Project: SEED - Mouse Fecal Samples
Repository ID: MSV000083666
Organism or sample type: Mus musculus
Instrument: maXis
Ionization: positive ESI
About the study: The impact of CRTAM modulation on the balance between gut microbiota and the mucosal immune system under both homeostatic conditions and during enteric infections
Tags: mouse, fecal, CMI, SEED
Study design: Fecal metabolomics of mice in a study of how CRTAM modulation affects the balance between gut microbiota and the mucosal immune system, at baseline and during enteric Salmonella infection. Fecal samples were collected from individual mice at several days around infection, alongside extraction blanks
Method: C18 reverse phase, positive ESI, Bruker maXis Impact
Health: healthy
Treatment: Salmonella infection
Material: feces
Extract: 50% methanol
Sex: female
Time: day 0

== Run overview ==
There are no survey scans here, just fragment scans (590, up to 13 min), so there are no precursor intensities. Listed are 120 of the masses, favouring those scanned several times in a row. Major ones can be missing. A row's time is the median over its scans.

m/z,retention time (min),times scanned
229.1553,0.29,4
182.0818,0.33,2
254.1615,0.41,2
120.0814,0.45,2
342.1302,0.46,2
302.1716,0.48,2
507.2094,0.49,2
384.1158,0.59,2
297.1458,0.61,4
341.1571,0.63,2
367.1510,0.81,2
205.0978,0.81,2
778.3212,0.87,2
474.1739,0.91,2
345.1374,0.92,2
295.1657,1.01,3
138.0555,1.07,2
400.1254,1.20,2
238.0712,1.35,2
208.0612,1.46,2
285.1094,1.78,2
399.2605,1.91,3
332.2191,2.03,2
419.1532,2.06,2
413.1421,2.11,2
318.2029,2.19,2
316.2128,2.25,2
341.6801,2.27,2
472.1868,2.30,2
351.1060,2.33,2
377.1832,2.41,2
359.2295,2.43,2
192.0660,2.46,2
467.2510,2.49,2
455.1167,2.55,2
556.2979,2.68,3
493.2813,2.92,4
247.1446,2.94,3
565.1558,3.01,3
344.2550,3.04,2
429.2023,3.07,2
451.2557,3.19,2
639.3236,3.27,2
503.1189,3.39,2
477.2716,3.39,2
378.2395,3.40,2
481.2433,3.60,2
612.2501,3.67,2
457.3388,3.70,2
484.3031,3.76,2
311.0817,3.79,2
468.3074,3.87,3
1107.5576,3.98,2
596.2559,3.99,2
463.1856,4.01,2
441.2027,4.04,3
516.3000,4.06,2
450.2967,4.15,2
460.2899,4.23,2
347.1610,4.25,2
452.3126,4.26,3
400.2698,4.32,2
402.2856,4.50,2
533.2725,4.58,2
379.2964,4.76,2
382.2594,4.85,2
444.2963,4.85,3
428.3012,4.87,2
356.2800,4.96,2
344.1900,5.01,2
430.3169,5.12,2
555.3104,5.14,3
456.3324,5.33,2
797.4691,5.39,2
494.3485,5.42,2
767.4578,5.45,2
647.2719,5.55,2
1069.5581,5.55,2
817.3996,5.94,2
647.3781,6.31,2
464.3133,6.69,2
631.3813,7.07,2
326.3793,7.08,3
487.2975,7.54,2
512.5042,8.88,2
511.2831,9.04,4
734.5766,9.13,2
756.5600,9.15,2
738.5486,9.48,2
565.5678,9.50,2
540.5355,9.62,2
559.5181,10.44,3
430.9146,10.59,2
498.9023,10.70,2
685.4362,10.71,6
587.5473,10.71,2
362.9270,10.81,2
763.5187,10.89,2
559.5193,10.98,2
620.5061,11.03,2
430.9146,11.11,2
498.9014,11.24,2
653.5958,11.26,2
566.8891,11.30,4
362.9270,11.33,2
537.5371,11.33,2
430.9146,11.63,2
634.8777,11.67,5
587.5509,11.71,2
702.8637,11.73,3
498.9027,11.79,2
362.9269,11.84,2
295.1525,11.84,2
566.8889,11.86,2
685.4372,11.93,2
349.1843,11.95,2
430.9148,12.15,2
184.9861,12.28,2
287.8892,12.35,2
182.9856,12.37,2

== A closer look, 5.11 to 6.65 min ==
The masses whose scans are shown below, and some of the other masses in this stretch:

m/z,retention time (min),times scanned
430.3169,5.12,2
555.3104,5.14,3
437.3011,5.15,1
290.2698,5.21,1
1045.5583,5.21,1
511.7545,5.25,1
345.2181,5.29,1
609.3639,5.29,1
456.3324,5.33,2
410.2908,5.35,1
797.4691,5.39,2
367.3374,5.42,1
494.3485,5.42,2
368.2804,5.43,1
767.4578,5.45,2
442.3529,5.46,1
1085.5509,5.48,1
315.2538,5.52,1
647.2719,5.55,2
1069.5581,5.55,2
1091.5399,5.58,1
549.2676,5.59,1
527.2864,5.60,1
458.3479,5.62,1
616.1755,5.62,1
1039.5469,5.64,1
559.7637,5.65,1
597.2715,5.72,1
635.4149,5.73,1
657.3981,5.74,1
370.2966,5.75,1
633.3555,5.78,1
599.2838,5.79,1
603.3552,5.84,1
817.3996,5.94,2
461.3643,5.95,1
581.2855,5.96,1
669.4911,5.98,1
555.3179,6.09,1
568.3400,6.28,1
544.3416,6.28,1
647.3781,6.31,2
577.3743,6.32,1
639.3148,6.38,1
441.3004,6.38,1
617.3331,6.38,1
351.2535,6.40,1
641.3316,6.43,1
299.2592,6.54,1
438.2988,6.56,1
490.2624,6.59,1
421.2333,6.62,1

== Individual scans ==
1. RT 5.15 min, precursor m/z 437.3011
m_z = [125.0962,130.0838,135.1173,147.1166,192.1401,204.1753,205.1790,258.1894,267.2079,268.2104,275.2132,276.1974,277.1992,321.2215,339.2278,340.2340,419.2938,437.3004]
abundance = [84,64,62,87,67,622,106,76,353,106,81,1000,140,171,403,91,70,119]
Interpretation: Tentative composition C24H41N2O5+.
Assigned peaks: 125.0962: C8H13O+; 135.1173: C10H15+; 147.1166: C11H15+; 192.1401: C12H18NO+; 204.1753: C14H22N+; 267.2079: C15H27N2O2+; 275.2132: C17H27N2O+; 276.1974: C17H26NO2+; 321.2215: C23H29O+; 339.2278: C18H31N2O4+; 419.2938: C24H39N2O4+; 437.3004: C24H41N2O5+ (precursor)

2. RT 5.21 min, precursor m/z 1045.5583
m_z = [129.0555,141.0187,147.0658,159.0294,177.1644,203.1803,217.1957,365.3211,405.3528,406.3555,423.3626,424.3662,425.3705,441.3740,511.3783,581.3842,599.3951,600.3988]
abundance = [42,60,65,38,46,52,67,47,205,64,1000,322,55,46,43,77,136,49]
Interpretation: Ion C52H85O21+, likely [M+H]+ of C52H84O21; structure open.
Assigned peaks: 129.0555: C6H9O3+; 141.0187: C6H5O4+; 147.0658: C6H11O4+; 177.1644: C13H21+; 203.1803: C15H23+; 217.1957: C16H25+; 365.3211: C27H41+; 405.3528: C30H45+; 423.3626: C30H47O+; 441.3740: C30H49O2+; 511.3783: C33H51O4+; 581.3842: C36H53O6+; 599.3951: C36H55O7+

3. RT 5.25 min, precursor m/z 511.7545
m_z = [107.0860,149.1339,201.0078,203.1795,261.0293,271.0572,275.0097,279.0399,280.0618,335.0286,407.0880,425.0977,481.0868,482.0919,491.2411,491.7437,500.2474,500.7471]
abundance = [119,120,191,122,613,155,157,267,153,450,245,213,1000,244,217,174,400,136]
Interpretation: By mass alone: 149.1339 C11H17+, 107.0860 C8H11+.

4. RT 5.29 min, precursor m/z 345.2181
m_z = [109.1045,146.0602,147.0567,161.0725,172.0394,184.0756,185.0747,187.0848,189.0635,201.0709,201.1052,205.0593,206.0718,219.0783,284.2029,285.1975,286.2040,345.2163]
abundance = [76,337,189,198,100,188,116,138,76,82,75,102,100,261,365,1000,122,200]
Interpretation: Ion C20H29N2O3+, likely [M+H]+ of C20H28N2O3; structure open.
Assigned peaks: 146.0602: C9H8NO+; 147.0567: C8H7N2O+; 161.0725: C9H9N2O+; 172.0394: C10H6NO2+; 184.0756: C12H10NO+; 219.0783: C11H11N2O3+; 284.2029: C19H26NO+; 285.1975: C18H25N2O+; 286.2040: C18H26N2O+•; 345.2163: C20H29N2O3+ (precursor)

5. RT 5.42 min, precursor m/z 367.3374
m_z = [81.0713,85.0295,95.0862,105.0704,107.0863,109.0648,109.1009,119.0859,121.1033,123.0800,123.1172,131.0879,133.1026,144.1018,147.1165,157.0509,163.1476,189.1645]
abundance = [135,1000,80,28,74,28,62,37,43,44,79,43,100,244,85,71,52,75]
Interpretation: By mass alone: 133.1026 C10H13+, 123.1172 C9H15+, 109.1009 C8H13+, 107.0863 C8H11+, 95.0862 C7H11+, 85.0295 C4H5O2+.

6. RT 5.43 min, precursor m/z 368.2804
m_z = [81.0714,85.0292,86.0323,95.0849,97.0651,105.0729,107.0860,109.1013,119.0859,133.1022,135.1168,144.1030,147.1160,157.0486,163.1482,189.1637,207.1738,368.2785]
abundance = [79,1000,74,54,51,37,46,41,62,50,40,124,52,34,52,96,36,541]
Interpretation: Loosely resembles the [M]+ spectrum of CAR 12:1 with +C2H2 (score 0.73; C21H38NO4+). Ranked ion formulas (unconfirmed): C21H38NO4+, score 0.80. Under C21H38NO4+: fragments: 189.1637 C14H21+, 163.1482 C12H19+, 144.1030 C7H14NO2+, 133.1022 C10H13+, 119.0859 C9H11+, 109.1013 C8H13+, 107.0860 C8H11+, 97.0651 C6H9O+, 85.0292 C4H5O2+.

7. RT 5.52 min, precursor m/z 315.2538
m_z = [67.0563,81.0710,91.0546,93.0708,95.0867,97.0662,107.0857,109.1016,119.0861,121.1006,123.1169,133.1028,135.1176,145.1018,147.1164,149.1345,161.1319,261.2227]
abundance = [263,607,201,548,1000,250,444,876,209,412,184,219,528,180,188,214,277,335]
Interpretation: Ion C18H35O4+, likely [M+H]+ of C18H34O4; structure open.
Assigned peaks: 81.0710: C6H9+; 91.0546: C7H7+; 93.0708: C7H9+; 95.0867: C7H11+; 107.0857: C8H11+; 109.1016: C8H13+; 119.0861: C9H11+; 123.1169: C9H15+; 135.1176: C10H15+; 145.1018: C11H13+; 261.2227: C18H29O+
Possible structures for C18H34O4 [M+H]+ (probability): 18-hydroxy-(9,10)-epoxy-octadecanoate, O=C(O)CCCCCCCC1OC1CCCCCCCCO, p=11%; not listed, p=89%

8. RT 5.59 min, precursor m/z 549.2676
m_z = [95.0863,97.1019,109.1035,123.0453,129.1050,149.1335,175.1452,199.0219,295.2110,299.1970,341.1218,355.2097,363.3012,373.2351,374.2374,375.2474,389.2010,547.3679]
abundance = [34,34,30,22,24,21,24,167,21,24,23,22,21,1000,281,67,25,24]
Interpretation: Ion C27H42NaO10+, likely [M+Na]+ of C27H42O10; structure open. Class: Steroids and steroid derivatives.
Assigned peaks: 199.0219: C6H8NaO6+; 373.2351: C21H34NaO4+

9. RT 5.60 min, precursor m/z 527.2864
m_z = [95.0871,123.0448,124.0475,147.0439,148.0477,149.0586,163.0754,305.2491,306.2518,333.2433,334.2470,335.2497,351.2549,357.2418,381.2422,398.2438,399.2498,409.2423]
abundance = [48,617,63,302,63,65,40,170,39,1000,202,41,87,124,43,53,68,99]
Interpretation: Elutes with scan 8, and the two masses fit one molecule, C27H42O10, as [M+Na]+ there and [M+H]+ here. So this ion is probably C27H43O10+.
Assigned peaks: 123.0448: C7H7O2+; 147.0439: C9H7O2+; 163.0754: C10H11O2+; 305.2491: C20H33O2+; 333.2433: C21H33O3+; 351.2549: C21H35O4+; 381.2422: C25H33O3+

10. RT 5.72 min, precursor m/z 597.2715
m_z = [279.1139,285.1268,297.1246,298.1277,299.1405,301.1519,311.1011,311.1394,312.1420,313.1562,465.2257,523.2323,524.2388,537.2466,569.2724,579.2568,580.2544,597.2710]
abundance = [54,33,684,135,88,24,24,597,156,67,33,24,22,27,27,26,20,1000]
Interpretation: Ion C34H37N4O6+, likely [M+H]+ of C34H36N4O6; structure open. Class: Tetrapyrroles and derivatives.
Assigned peaks: 279.1139: C17H15N2O2+; 297.1246: C17H17N2O3+; 299.1405: C17H19N2O3+; 311.1394: C18H19N2O3+; 313.1562: C18H21N2O3+; 597.2710: C34H37N4O6+ (precursor)
Possible structures for C34H36N4O6 [M+H]+ (probability): C=CC1=C(C)C(C=c2[nH]c(=Cc3[nH]c(C=C4NC(=O)C(C)=C4C=C)c(C)c3CCC(=O)O)c(CCC(=O)OC)c2C)=NC1=O (in silico), p=5%; C=CC1=C(C)C(C=c2[nH]c(=Cc3[nH]c(C=C4NC(=O)C(C)=C4C=C)c(C)c3CCC(=O)OC)c(CCC(=O)O)c2C)=NC1=O (in silico), p=5%; not listed, p=90%

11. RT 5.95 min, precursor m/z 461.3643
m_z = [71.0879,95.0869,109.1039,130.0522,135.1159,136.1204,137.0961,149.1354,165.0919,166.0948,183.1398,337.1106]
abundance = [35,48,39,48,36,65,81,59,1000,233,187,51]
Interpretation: Ranked ion formulas (unconfirmed): C29H49O4+, score 0.32.

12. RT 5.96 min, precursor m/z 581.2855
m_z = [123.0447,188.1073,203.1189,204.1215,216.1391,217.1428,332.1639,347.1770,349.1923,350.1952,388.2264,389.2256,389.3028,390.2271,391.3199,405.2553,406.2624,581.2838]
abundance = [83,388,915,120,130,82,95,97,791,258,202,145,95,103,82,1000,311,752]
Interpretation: Mass differences fit C6H8O6 to 405.2553. By mass alone: 123.0447 C7H7O2+.

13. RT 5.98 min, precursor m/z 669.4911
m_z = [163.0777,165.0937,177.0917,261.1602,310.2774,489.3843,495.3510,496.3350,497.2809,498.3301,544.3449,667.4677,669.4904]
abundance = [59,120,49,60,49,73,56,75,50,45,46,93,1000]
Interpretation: Tentative composition C36H70NaO9+. Another ion of the same compound would help confirm this.

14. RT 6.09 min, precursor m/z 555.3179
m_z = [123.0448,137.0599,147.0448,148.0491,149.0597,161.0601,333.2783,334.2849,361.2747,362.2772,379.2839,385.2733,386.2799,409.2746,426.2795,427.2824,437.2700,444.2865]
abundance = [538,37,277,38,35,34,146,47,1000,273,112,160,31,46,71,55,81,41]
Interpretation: Ion C29H47O10+, likely [M+H]+ of C29H46O10; structure open.
Assigned peaks: 123.0448: C7H7O2+; 147.0448: C9H7O2+; 361.2747: C23H37O3+; 409.2746: C27H37O3+; 437.2700: C28H37O4+

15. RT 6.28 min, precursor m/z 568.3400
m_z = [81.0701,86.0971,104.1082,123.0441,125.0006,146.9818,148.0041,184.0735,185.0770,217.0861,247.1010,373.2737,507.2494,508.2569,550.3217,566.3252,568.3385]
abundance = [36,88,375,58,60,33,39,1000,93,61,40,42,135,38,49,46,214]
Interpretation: Likely the lipid LPC 22:6 (C30H50NO7P, [M+H]+).
Assigned peaks: 86.0971: C5H12N+; 104.1082: C5H14NO+; 123.0441: C7H7O2+; 125.0006: C2H6O4P+; 184.0735: C5H15NO4P+; 217.0861: C13H13O3+; 373.2737: C24H37O3+; 568.3385: C30H51NO7P+ (precursor)

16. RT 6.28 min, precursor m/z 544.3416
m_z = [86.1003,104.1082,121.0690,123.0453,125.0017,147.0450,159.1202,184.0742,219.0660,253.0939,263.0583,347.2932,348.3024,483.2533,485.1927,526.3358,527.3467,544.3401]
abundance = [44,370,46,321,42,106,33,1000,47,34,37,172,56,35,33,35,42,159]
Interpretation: LPC 20:4, C28H50NO7P, [M+H]+; lysophosphatidylcholine by its class-specific fragments.
Assigned peaks: 104.1082: C5H14NO+; 123.0453: C7H7O2+; 147.0450: C9H7O2+; 184.0742: C5H15NO4P+; 219.0660: C12H11O4+; 544.3401: C28H51NO7P+ (precursor)

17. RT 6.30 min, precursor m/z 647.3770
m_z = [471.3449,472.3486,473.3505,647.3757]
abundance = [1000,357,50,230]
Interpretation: Ion C34H56NaO10+, likely [M+Na]+ of C34H56O10; structure open.
Assigned peaks: 471.3449: C28H48NaO4+; 647.3757: C34H56NaO10+ (precursor)

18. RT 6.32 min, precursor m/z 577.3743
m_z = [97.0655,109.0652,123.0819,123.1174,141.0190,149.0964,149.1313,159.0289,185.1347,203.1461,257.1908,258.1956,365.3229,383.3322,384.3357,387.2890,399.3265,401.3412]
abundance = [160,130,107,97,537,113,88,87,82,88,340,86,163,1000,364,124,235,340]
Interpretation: Ion C33H53O8+, likely [M+H]+ of C33H52O8; structure open.
Assigned peaks: 97.0655: C6H9O+; 109.0652: C7H9O+; 123.0819: C8H11O+; 123.1174: C9H15+; 141.0190: C6H5O4+; 149.0964: C10H13O+; 159.0289: C6H7O5+; 257.1908: C18H25O+; 365.3229: C27H41+; 383.3322: C27H43O+; 399.3265: C27H43O2+; 401.3412: C27H45O2+

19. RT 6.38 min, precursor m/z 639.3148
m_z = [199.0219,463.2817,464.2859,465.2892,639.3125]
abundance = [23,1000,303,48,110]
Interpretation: Ion C34H48NaO10+, likely [M+Na]+ of C34H48O10; structure open.
Assigned peaks: 463.2817: C28H40NaO4+; 639.3125: C34H48NaO10+ (precursor)

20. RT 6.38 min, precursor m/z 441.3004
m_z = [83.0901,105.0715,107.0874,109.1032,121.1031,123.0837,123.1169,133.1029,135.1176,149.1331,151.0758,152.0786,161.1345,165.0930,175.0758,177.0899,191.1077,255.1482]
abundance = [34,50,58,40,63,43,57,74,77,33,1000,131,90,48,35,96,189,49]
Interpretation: Ion formula C28H41O4+; adduct and structure open. This scan alone may not settle the call.
Assigned peaks: 123.1169: C9H15+; 135.1176: C10H15+; 151.0758: C9H11O2+; 191.1077: C12H15O2+
Possible structures for C28H40O4 [M+H]+ (probability): 13'-carboxy-gamma-tocotrienol, CC(=CCCC(C)=CCCC1(C)CCc2cc(O)c(C)c(C)c2O1)CCC=C(C)C(=O)O, p=9%; COc1cc(C)c(O)c(CC=C(C)CC2=C(CC(C)(C)O)C(=O)C3(C)CCCC3(C)C2)c1, p=4%; not listed, p=87%

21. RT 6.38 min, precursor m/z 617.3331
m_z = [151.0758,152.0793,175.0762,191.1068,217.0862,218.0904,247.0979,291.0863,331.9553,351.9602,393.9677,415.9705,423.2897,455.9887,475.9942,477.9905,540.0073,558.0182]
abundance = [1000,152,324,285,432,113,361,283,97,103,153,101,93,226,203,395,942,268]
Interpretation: Appears at about the same time as scan 19, and together they fit one molecule, C34H48O10, as [M+Na]+ there and [M+H]+ here. The ion is then C34H49O10+.
Assigned peaks: 151.0758: C9H11O2+; 175.0762: C11H11O2+; 191.1068: C12H15O2+; 217.0862: C13H13O3+; 247.0979: C14H15O4+; 291.0863: C15H15O6+; 423.2897: C28H39O3+

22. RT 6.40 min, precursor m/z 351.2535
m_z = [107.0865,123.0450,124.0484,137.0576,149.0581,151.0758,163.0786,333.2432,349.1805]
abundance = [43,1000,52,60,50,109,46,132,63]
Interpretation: Level 4: C21H34O4 | [M+H]+.
Assigned peaks: 107.0865: C8H11+; 123.0450: C7H7O2+; 151.0758: C9H11O2+; 333.2432: C21H33O3+

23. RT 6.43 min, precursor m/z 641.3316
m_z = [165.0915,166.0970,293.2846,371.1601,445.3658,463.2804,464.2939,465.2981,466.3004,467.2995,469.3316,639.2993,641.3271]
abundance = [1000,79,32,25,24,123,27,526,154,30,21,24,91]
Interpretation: Tentative composition C34H50NaO10+.
Assigned peaks: 165.0915: C10H13O2+; 465.2981: C28H42NaO4+; 641.3271: C34H50NaO10+ (precursor)

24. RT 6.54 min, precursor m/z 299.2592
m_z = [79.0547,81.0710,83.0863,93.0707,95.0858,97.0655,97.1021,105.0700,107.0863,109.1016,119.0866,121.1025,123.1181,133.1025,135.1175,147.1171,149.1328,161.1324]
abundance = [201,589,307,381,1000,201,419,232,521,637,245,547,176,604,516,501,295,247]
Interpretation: Ion formula C18H35O3+; adduct and structure open.
Assigned peaks: 79.0547: C6H7+; 81.0710: C6H9+; 83.0863: C6H11+; 93.0707: C7H9+; 95.0858: C7H11+; 97.0655: C6H9O+; 97.1021: C7H13+; 105.0700: C8H9+; 107.0863: C8H11+; 109.1016: C8H13+; 119.0866: C9H11+; 121.1025: C9H13+; 123.1181: C9H15+; 133.1025: C10H13+; 135.1175: C10H15+; 147.1171: C11H15+; 149.1328: C11H17+; 161.1324: C12H17+

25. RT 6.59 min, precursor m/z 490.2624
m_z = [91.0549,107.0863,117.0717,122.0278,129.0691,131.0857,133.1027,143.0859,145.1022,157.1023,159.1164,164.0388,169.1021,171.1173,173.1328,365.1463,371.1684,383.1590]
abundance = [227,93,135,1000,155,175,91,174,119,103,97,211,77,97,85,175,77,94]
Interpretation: By mass alone: 173.1328 C13H17+, 171.1173 C13H15+, 169.1021 C13H13+, 157.1023 C12H13+, 145.1022 C11H13+, 143.0859 C11H11+, 131.0857 C10H11+, 107.0863 C8H11+, 91.0549 C7H7+. Often a marker: 91.0549 (benzyl or tropylium); isomers are possible.

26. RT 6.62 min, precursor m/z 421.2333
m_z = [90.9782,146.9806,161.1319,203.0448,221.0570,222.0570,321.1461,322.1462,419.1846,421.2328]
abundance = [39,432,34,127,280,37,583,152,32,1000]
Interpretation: Ion C18H39NaO7P+, likely [M+Na]+ of C18H39O7P; structure open.
Assigned peaks: 203.0448: C6H13NaO4P+; 221.0570: C6H15NaO5P+; 321.1461: C12H27NaO6P+; 421.2328: C18H39NaO7P+ (precursor)
Possible structures for C18H39O7P [M+Na]+ (probability): Tri(butoxyethyl)phosphate, CCCCOCCOP(=O)(OCCOCCCC)OCCOCCCC, p=17%; not listed, p=83%

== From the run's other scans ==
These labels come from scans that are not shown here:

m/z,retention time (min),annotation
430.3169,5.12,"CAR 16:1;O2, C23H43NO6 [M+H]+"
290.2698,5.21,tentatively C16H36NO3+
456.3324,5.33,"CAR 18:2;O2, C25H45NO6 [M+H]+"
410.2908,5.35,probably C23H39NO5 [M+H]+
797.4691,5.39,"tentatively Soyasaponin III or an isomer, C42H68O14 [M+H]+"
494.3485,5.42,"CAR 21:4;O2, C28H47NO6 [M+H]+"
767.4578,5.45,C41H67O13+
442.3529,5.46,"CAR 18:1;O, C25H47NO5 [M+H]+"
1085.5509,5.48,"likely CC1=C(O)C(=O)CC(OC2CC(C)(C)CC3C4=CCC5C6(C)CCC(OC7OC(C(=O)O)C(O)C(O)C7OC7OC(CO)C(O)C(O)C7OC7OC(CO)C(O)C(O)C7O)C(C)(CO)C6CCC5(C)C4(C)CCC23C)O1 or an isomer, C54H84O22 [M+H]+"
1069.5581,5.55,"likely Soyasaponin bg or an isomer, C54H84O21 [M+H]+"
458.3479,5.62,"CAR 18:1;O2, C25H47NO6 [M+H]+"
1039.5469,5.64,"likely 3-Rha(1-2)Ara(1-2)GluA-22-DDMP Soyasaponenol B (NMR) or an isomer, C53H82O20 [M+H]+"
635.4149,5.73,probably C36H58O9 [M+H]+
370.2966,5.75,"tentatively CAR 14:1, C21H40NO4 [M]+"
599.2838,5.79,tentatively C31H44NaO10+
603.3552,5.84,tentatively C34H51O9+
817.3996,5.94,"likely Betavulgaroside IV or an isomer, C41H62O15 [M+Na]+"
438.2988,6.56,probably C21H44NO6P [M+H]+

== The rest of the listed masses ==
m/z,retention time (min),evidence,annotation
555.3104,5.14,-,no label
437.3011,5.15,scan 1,tentatively C24H41N2O5+
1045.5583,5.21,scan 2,probably C52H84O21 [M+H]+
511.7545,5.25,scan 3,no label
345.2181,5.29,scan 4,probably C20H28N2O3 [M+H]+
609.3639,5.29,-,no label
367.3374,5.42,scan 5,no label
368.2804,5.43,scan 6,no label
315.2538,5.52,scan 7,probably C18H34O4 [M+H]+
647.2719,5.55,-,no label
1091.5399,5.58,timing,probably [M+Na]+ of the molecule that gives 1069.5581 (likely Soyasaponin bg or an isomer)
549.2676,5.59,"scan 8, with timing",probably [M+Na]+ of the molecule that gives 527.2864 (C27H42O10)
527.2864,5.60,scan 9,probably C27H42O10 [M+H]+
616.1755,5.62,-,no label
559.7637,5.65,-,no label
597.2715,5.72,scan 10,probably C34H36N4O6 [M+H]+
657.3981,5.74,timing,probably [M+Na]+ of the molecule that gives 635.4149 (C36H58O9)
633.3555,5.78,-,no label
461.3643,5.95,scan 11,no label
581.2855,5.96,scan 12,no label
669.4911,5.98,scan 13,tentatively C36H70NaO9+
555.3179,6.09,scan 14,probably C29H46O10 [M+H]+
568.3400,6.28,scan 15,"likely LPC 22:6, C30H50NO7P [M+H]+"
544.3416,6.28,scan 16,"LPC 20:4, C28H50NO7P [M+H]+"
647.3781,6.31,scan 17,probably C34H56O10 [M+Na]+
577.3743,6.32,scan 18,probably C33H52O8 [M+H]+
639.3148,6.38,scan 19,probably C34H48O10 [M+Na]+
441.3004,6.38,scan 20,probably C28H41O4+
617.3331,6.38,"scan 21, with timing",probably [M+H]+ of the molecule that gives 639.3148 (C34H48O10)
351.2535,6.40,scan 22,probably C21H34O4 [M+H]+
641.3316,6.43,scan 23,tentatively C34H50NaO10+
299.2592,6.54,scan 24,C18H35O3+
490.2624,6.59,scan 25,no label
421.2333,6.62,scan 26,probably C18H39O7P [M+Na]+

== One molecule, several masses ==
- At 5.55 min, 2 masses probably come from one molecule, likely Soyasaponin bg or an isomer (C54H84O21): 1069.5581 [M+H]+ and 1091.5399 [M+Na]+.
- At 5.60 min, 2 masses probably come from one molecule, C27H42O10: 527.2864 [M+H]+ and 549.2676 [M+Na]+.
- At 5.73 min, 2 masses probably come from one molecule, C36H58O9: 635.4149 [M+H]+ and 657.3981 [M+Na]+.
- At 6.38 min, 2 masses probably come from one molecule, C34H48O10: 639.3148 [M+Na]+ and 617.3331 [M+H]+.